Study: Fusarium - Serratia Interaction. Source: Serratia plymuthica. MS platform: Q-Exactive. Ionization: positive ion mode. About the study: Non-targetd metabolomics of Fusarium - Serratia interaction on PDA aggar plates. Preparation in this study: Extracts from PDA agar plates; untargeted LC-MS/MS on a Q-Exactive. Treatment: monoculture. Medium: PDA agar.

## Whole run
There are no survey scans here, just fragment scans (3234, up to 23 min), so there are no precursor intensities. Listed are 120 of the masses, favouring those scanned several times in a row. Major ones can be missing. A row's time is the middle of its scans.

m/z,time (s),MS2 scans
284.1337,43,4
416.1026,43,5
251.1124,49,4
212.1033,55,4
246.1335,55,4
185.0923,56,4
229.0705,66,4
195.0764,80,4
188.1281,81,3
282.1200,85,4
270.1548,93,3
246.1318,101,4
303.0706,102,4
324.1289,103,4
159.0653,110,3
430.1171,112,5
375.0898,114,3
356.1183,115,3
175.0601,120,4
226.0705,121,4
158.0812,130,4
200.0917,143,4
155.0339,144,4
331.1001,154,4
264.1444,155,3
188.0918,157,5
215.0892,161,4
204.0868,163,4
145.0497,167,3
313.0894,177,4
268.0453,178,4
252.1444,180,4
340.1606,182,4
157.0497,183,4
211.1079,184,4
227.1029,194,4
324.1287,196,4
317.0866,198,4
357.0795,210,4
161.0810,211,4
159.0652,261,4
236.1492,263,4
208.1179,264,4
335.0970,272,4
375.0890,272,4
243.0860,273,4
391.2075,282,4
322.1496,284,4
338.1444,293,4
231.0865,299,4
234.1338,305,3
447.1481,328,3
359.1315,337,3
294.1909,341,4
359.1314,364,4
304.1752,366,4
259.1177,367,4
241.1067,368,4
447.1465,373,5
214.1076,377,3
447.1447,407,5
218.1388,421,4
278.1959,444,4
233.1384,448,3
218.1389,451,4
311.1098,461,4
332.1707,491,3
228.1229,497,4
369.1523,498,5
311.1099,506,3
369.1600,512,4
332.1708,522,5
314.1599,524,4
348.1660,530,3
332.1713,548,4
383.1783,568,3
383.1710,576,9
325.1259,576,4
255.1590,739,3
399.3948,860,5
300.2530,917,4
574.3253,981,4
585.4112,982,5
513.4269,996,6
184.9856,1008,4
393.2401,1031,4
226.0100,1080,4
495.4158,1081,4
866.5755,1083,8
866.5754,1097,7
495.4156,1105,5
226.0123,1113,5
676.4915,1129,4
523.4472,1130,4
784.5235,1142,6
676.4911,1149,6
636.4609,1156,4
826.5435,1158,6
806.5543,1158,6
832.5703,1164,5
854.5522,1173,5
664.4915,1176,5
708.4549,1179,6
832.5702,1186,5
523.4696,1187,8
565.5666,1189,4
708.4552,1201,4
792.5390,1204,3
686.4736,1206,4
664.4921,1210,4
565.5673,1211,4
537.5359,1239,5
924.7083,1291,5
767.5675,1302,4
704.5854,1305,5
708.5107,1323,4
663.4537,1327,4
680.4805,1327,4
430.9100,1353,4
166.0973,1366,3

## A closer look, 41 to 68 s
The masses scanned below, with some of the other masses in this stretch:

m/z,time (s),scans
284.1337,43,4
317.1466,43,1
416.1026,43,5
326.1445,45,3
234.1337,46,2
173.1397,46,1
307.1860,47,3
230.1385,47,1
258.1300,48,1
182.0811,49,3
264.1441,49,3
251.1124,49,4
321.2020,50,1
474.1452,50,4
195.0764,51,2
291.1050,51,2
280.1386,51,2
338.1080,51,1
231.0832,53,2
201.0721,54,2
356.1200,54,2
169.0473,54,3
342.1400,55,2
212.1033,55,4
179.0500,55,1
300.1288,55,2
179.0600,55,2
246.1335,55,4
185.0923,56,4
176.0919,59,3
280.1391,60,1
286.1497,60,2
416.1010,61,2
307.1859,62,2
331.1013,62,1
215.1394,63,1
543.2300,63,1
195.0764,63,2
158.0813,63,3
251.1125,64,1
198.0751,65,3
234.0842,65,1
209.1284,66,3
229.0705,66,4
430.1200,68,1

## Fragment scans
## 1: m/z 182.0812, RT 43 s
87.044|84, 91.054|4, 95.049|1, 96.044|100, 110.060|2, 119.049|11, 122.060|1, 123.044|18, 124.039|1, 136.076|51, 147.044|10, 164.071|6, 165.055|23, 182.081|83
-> Composition C9H12NO3+; not identified further.
Ranked candidates for C9H11NO3 [M+H]+:
  4-(4-oxo-1-pyridinyl)butanoic acid, O=C(O)CCCn1ccc(=O)cc1 6%
  4-(2-oxo-1-pyridinyl)butanoic acid, O=C(O)CCCn1ccccc1=O 4%
  O=C([O-])CCC[n+]1cccc(O)c1 (in silico) 4%
  other 86%
Peaks:
  182.081: C9H12NO3+ precursor
  165.055: C9H9O3+
  164.071: C9H10NO2+
  147.044: C9H7O2+
  136.076: C8H10NO+
  123.044: C7H7O2+
  119.049: C8H7O+
  96.044: C5H6NO+
  91.054: C7H7+
  87.044: C4H7O2+

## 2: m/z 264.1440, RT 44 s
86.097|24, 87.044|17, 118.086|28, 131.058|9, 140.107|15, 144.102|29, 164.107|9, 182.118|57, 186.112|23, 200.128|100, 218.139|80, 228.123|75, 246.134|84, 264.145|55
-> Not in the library, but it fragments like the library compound (CC(C)CC(NC(C=O)C(O)C(O)C(O)CO)C(=O)O) offset by -30.0106 = -CH2O. Ion C11H22NO6+, neutral C11H21NO6. The link is tentative.
Peaks:
  264.145: C11H22NO6+ precursor
  246.134: C11H20NO5+
  228.123: C11H18NO4+
  218.139: C10H20NO4+
  200.128: C10H18NO3+
  186.112: C9H16NO3+
  182.118: C10H16NO2+
  164.107: C10H14NO+
  144.102: C7H14NO2+
  140.107: C8H14NO+
  87.044: C4H7O2+
  86.097: C5H12N+

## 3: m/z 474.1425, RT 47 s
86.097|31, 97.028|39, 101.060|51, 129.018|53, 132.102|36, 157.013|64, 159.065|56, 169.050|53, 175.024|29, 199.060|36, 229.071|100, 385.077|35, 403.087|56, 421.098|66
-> Composition C16H28NO15+; not identified further.
Peaks:
  421.098: C16H21O13+
  403.087: C16H19O12+
  385.077: C16H17O11+
  229.071: C10H13O6+
  199.060: C9H11O5+
  175.024: C6H7O6+
  169.050: C8H9O4+
  159.065: C7H11O4+
  157.013: C6H5O5+
  129.018: C5H5O4+
  101.060: C5H9O2+
  97.028: C5H5O2+

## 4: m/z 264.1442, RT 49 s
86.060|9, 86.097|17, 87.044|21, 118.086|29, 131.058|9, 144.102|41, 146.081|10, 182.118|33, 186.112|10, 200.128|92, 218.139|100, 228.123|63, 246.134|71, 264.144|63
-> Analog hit: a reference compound | CC(C)CC(NC(C=O)C(O)C(O)C(O)CO)C(=O)O | [M+H]+ | delta -30.0106 | -CH2O. That gives C11H21NO6 ([M+H]+). The formula is firmer than the structure.
Peaks:
  264.144: C11H22NO6+ precursor
  246.134: C11H20NO5+
  228.123: C11H18NO4+
  218.139: C10H20NO4+
  200.128: C10H18NO3+
  186.112: C9H16NO3+
  182.118: C10H16NO2+
  144.102: C7H14NO2+
  87.044: C4H7O2+
  86.097: C5H12N+

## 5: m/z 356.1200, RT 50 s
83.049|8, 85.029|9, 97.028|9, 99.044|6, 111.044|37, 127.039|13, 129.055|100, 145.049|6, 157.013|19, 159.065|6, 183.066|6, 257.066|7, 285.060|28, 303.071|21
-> C12H22NO11+; most likely C12H18O11 as [M+NH4]+. No structure assigned.
Peaks:
  303.071: C12H15O9+
  285.060: C12H13O8+
  257.066: C11H13O7+
  183.066: C9H11O4+
  159.065: C7H11O4+
  157.013: C6H5O5+
  145.049: C6H9O4+
  129.055: C6H9O3+
  127.039: C6H7O3+
  111.044: C6H7O2+
  99.044: C5H7O2+
  97.028: C5H5O2+
  85.029: C4H5O2+
  83.049: C5H7O+

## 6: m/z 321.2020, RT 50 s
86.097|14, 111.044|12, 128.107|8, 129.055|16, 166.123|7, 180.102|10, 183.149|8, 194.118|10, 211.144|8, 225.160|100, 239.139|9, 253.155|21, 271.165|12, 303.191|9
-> C14H29N2O6+; most likely C14H28N2O6 as [M+H]+. No structure assigned.
Peaks:
  303.191: C14H27N2O5+
  271.165: C13H23N2O4+
  253.155: C13H21N2O3+
  239.139: C12H19N2O3+
  225.160: C12H21N2O2+
  211.144: C11H19N2O2+
  194.118: C11H16NO2+
  183.149: C10H19N2O+
  166.123: C10H16NO+
  129.055: C6H9O3+
  128.107: C7H14NO+
  111.044: C6H7O2+
  86.097: C5H12N+

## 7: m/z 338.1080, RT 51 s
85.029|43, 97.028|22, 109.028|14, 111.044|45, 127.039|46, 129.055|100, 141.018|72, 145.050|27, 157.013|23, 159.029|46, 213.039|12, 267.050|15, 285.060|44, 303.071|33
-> Composition C12H20NO10+; not identified further.
Peaks:
  303.071: C12H15O9+
  285.060: C12H13O8+
  267.050: C12H11O7+
  213.039: C9H9O6+
  159.029: C6H7O5+
  157.013: C6H5O5+
  145.050: C6H9O4+
  141.018: C6H5O4+
  129.055: C6H9O3+
  127.039: C6H7O3+
  111.044: C6H7O2+
  109.028: C6H5O2+
  97.028: C5H5O2+
  85.029: C4H5O2+

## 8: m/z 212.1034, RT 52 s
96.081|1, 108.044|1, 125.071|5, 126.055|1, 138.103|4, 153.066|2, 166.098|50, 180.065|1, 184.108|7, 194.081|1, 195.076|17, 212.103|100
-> C9H14N3O3+; most likely C9H13N3O3 as [M+H]+. No structure assigned.
Peaks:
  212.103: C9H14N3O3+ precursor
  195.076: C9H11N2O3+
  184.108: C8H14N3O2+
  166.098: C8H12N3O+
  153.066: C7H9N2O2+
  138.103: C7H12N3+
  125.071: C6H9N2O+

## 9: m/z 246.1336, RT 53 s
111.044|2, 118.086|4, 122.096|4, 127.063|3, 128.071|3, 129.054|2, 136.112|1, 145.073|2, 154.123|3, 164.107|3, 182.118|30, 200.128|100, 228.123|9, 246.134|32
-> Composition C11H20NO5+; not identified further.
Peaks:
  246.134: C11H20NO5+ precursor
  228.123: C11H18NO4+
  200.128: C10H18NO3+
  182.118: C10H16NO2+
  122.096: C8H12N+

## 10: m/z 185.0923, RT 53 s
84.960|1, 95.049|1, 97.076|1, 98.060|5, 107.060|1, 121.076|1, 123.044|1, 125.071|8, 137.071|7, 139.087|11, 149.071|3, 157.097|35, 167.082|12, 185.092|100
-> Composition C8H13N2O3+; not identified further.
Peaks:
  185.092: C8H13N2O3+ precursor
  167.082: C8H11N2O2+
  157.097: C7H13N2O2+
  149.071: C8H9N2O+
  139.087: C7H11N2O+
  137.071: C7H9N2O+
  125.071: C6H9N2O+
  98.060: C5H8NO+
  95.049: C6H7O+

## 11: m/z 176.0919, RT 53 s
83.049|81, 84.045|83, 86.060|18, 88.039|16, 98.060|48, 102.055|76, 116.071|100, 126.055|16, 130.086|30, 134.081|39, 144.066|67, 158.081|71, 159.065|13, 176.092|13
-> Composition C7H14NO4+; not identified further.
Peaks:
  176.092: C7H14NO4+ precursor
  159.065: C7H11O4+
  158.081: C7H12NO3+
  144.066: C6H10NO3+
  134.081: C5H12NO3+
  130.086: C6H12NO2+
  126.055: C6H8NO2+
  116.071: C5H10NO2+
  102.055: C4H8NO2+
  98.060: C5H8NO+
  88.039: C3H6NO2+
  86.060: C4H8NO+
  84.045: C4H6NO+
  83.049: C5H7O+

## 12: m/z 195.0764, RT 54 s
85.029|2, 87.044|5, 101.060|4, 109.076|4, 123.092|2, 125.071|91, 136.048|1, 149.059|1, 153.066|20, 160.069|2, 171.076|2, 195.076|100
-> Elutes with scan 8, and the two masses fit one molecule, C9H13N3O3, as [M+H]+ there and [M+H-NH3]+ here. The ion is then C9H11N2O3+.
Peaks:
  195.076: C9H11N2O3+ precursor
  153.066: C7H9N2O2+
  125.071: C6H9N2O+
  109.076: C6H9N2+
  101.060: C5H9O2+
  87.044: C4H7O2+

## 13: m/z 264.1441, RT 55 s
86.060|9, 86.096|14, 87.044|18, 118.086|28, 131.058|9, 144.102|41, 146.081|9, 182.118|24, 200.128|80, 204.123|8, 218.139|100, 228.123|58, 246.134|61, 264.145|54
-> C11H22NO6+; most likely C11H21NO6 as [M+H]+. No structure assigned.
Ranked candidates for C11H21NO6 [M+H]+:
  CC(C)CC(NCC(=O)C(O)C(O)CO)C(=O)O 27%
  other 73%
Peaks:
  264.145: C11H22NO6+ precursor
  246.134: C11H20NO5+
  228.123: C11H18NO4+
  218.139: C10H20NO4+
  204.123: C9H18NO4+
  200.128: C10H18NO3+
  182.118: C10H16NO2+
  146.081: C6H12NO3+
  144.102: C7H14NO2+
  118.086: C5H12NO2+
  87.044: C4H7O2+
  86.096: C5H12N+
  86.060: C4H8NO+

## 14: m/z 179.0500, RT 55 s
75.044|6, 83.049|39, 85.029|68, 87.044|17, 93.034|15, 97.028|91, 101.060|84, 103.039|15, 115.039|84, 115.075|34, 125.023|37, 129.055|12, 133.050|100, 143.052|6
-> Small ions: 115.039 C5H7O3+, 103.039 C4H7O3+, 87.044 C4H7O2+, 85.029 C4H5O2+, 83.049 C5H7O+, 75.044 C3H7O2+.

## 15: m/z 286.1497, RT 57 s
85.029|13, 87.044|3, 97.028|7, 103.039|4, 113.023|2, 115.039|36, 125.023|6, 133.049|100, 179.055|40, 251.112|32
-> C10H24NO8+; most likely C10H20O8 as [M+NH4]+. No structure assigned.
Peaks:
  251.112: C10H19O7+
  133.049: C5H9O4+
  125.023: C6H5O3+
  115.039: C5H7O3+
  97.028: C5H5O2+
  85.029: C4H5O2+

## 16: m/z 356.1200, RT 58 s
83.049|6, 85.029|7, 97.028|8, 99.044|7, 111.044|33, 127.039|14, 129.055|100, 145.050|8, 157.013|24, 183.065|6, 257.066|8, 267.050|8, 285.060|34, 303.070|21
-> C12H22NO11+; most likely C12H18O11 as [M+NH4]+. No structure assigned.
Peaks:
  303.070: C12H15O9+
  285.060: C12H13O8+
  267.050: C12H11O7+
  257.066: C11H13O7+
  183.065: C9H11O4+
  157.013: C6H5O5+
  145.050: C6H9O4+
  129.055: C6H9O3+
  127.039: C6H7O3+
  111.044: C6H7O2+
  99.044: C5H7O2+
  97.028: C5H5O2+
  85.029: C4H5O2+
  83.049: C5H7O+

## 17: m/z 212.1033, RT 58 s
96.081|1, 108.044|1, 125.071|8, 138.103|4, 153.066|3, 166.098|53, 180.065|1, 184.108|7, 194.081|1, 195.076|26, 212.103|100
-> C9H14N3O3+; most likely C9H13N3O3 as [M+H]+. No structure assigned.
Peaks:
  212.103: C9H14N3O3+ precursor
  195.076: C9H11N2O3+
  184.108: C8H14N3O2+
  166.098: C8H12N3O+
  153.066: C7H9N2O2+
  138.103: C7H12N3+
  125.071: C6H9N2O+

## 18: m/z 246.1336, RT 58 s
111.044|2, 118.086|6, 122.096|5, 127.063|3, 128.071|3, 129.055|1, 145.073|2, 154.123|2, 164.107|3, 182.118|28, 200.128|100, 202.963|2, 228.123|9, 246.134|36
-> Composition C11H20NO5+; not identified further.
Peaks:
  246.134: C11H20NO5+ precursor
  228.123: C11H18NO4+
  200.128: C10H18NO3+
  182.118: C10H16NO2+
  122.096: C8H12N+
  118.086: C5H12NO2+

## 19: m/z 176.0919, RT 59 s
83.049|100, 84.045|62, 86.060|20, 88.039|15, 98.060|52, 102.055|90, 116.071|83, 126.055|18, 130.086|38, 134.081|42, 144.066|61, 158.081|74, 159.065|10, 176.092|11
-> Composition C7H14NO4+; not identified further.
Peaks:
  176.092: C7H14NO4+ precursor
  159.065: C7H11O4+
  158.081: C7H12NO3+
  144.066: C6H10NO3+
  134.081: C5H12NO3+
  130.086: C6H12NO2+
  126.055: C6H8NO2+
  116.071: C5H10NO2+
  102.055: C4H8NO2+
  98.060: C5H8NO+
  88.039: C3H6NO2+
  86.060: C4H8NO+
  84.045: C4H6NO+
  83.049: C5H7O+

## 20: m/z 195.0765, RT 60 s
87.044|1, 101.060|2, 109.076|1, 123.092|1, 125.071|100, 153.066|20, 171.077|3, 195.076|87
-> Composition C9H11N2O3+; not identified further.
Peaks:
  195.076: C9H11N2O3+ precursor
  153.066: C7H9N2O2+
  125.071: C6H9N2O+

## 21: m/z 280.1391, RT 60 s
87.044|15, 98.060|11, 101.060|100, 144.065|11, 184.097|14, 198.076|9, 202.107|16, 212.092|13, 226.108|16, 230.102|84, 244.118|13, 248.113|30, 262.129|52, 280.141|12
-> C11H22NO7+; most likely C11H21NO7 as [M+H]+. No structure assigned.
Peaks:
  280.141: C11H22NO7+ precursor
  262.129: C11H20NO6+
  248.113: C10H18NO6+
  244.118: C11H18NO5+
  230.102: C10H16NO5+
  226.108: C11H16NO4+
  212.092: C10H14NO4+
  202.107: C9H16NO4+
  198.076: C9H12NO4+
  184.097: C9H14NO3+
  144.065: C6H10NO3+
  101.060: C5H9O2+
  98.060: C5H8NO+
  87.044: C4H7O2+

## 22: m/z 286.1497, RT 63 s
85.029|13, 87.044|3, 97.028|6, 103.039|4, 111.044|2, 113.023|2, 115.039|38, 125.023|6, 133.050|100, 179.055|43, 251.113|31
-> C10H24NO8+; most likely C10H20O8 as [M+NH4]+. No structure assigned.
Peaks:
  251.113: C10H19O7+
  133.050: C5H9O4+
  125.023: C6H5O3+
  115.039: C5H7O3+
  97.028: C5H5O2+
  85.029: C4H5O2+

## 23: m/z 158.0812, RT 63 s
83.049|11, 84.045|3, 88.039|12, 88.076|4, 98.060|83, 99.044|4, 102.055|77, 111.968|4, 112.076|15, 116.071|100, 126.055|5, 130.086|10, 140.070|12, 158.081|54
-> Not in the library, but it fragments like N-acetyl-dl-glutamic acid (CC(=O)NC(CCC(=O)O)C(=O)O) offset by -31.9898 = -O2. Likely C7H11NO3, observed as [M+H]+. The formula is firmer than the structure.
Peaks:
  158.081: C7H12NO3+ precursor
  140.070: C7H10NO2+
  130.086: C6H12NO2+
  126.055: C6H8NO2+
  116.071: C5H10NO2+
  112.076: C6H10NO+
  102.055: C4H8NO2+
  98.060: C5H8NO+
  88.039: C3H6NO2+
  84.045: C4H6NO+
  83.049: C5H7O+

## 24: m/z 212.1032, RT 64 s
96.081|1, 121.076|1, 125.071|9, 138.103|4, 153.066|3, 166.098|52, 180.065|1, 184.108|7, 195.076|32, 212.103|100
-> C9H14N3O3+; most likely C9H13N3O3 as [M+H]+. No structure assigned. Likely class: Carboxylic acids and derivatives.
Peaks:
  212.103: C9H14N3O3+ precursor
  195.076: C9H11N2O3+
  184.108: C8H14N3O2+
  166.098: C8H12N3O+
  153.066: C7H9N2O2+
  138.103: C7H12N3+
  125.071: C6H9N2O+

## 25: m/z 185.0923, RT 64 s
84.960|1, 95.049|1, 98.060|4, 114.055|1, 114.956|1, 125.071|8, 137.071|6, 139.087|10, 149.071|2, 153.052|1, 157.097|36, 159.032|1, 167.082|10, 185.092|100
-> Composition C8H13N2O3+; not identified further.
Peaks:
  185.092: C8H13N2O3+ precursor
  167.082: C8H11N2O2+
  157.097: C7H13N2O2+
  149.071: C8H9N2O+
  139.087: C7H11N2O+
  137.071: C7H9N2O+
  125.071: C6H9N2O+
  98.060: C5H8NO+

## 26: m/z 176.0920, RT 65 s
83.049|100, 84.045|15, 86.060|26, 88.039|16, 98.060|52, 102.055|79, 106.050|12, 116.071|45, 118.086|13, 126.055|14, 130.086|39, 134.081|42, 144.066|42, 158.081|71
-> C7H14NO4+; most likely C7H13NO4 as [M+H]+. No structure assigned.
Peaks:
  158.081: C7H12NO3+
  144.066: C6H10NO3+
  134.081: C5H12NO3+
  130.086: C6H12NO2+
  126.055: C6H8NO2+
  118.086: C5H12NO2+
  116.071: C5H10NO2+
  106.050: C3H8NO3+
  102.055: C4H8NO2+
  98.060: C5H8NO+
  88.039: C3H6NO2+
  86.060: C4H8NO+
  84.045: C4H6NO+
  83.049: C5H7O+

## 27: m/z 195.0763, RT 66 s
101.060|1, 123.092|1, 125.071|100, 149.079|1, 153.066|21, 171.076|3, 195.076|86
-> Composition C9H11N2O3+; not identified further.
Peaks:
  195.076: C9H11N2O3+ precursor
  153.066: C7H9N2O2+
  125.071: C6H9N2O+

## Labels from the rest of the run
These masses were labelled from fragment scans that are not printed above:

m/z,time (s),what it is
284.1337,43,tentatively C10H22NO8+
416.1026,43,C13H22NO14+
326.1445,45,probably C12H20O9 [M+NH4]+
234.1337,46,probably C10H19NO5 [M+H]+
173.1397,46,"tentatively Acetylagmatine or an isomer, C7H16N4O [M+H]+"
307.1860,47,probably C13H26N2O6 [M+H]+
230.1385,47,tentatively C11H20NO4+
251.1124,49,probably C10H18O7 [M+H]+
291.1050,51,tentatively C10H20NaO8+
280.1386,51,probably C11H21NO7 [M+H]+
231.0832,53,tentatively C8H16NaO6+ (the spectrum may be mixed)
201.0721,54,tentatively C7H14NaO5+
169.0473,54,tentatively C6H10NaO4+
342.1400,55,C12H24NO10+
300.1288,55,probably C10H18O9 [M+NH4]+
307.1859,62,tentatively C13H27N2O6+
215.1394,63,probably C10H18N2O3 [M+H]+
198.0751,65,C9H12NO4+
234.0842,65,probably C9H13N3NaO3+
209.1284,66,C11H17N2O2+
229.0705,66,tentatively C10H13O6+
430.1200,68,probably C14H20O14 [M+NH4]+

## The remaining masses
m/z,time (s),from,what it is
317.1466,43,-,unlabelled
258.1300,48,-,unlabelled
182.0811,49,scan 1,C9H12NO3+
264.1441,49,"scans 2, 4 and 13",probably C11H21NO6 [M+H]+
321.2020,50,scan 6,probably C14H28N2O6 [M+H]+
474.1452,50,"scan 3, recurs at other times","C16H28NO15+ (perhaps background, or a peak's tail)"
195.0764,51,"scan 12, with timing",probably [M+H-NH3]+ of the molecule that gives 212.1033 (C9H13N3O3)
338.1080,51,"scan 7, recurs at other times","C12H20NO10+ (perhaps background, or a peak's tail)"
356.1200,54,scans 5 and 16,probably C12H18O11 [M+NH4]+
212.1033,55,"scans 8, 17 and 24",probably C9H13N3O3 [M+H]+
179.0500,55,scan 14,unlabelled
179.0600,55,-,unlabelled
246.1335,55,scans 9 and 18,C11H20NO5+
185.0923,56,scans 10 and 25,C8H13N2O3+
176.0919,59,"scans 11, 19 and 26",probably C7H13NO4 [M+H]+
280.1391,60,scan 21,probably C11H21NO7 [M+H]+
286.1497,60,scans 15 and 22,probably C10H20O8 [M+NH4]+
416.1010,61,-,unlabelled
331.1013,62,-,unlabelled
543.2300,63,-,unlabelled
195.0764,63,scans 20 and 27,C9H11N2O3+
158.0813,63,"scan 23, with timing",probably [M+H-H2O]+ of the molecule that gives 176.0919 (C7H13NO4)
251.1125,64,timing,probably [M+H-H2O]+ of the molecule that gives 286.1497 (C10H20O8)

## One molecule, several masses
- At 55 s, 2 masses probably come from one molecule, C9H13N3O3: 212.1033 [M+H]+ and 195.0764 [M+H-NH3]+.
- At 59 s, 2 masses probably come from one molecule, C7H13NO4: 176.0919 [M+H]+ and 158.0813 [M+H-H2O]+.
- At 60 s, 2 masses probably come from one molecule, C10H20O8: 286.1497 [M+NH4]+ and 251.1125 [M+H-H2O]+.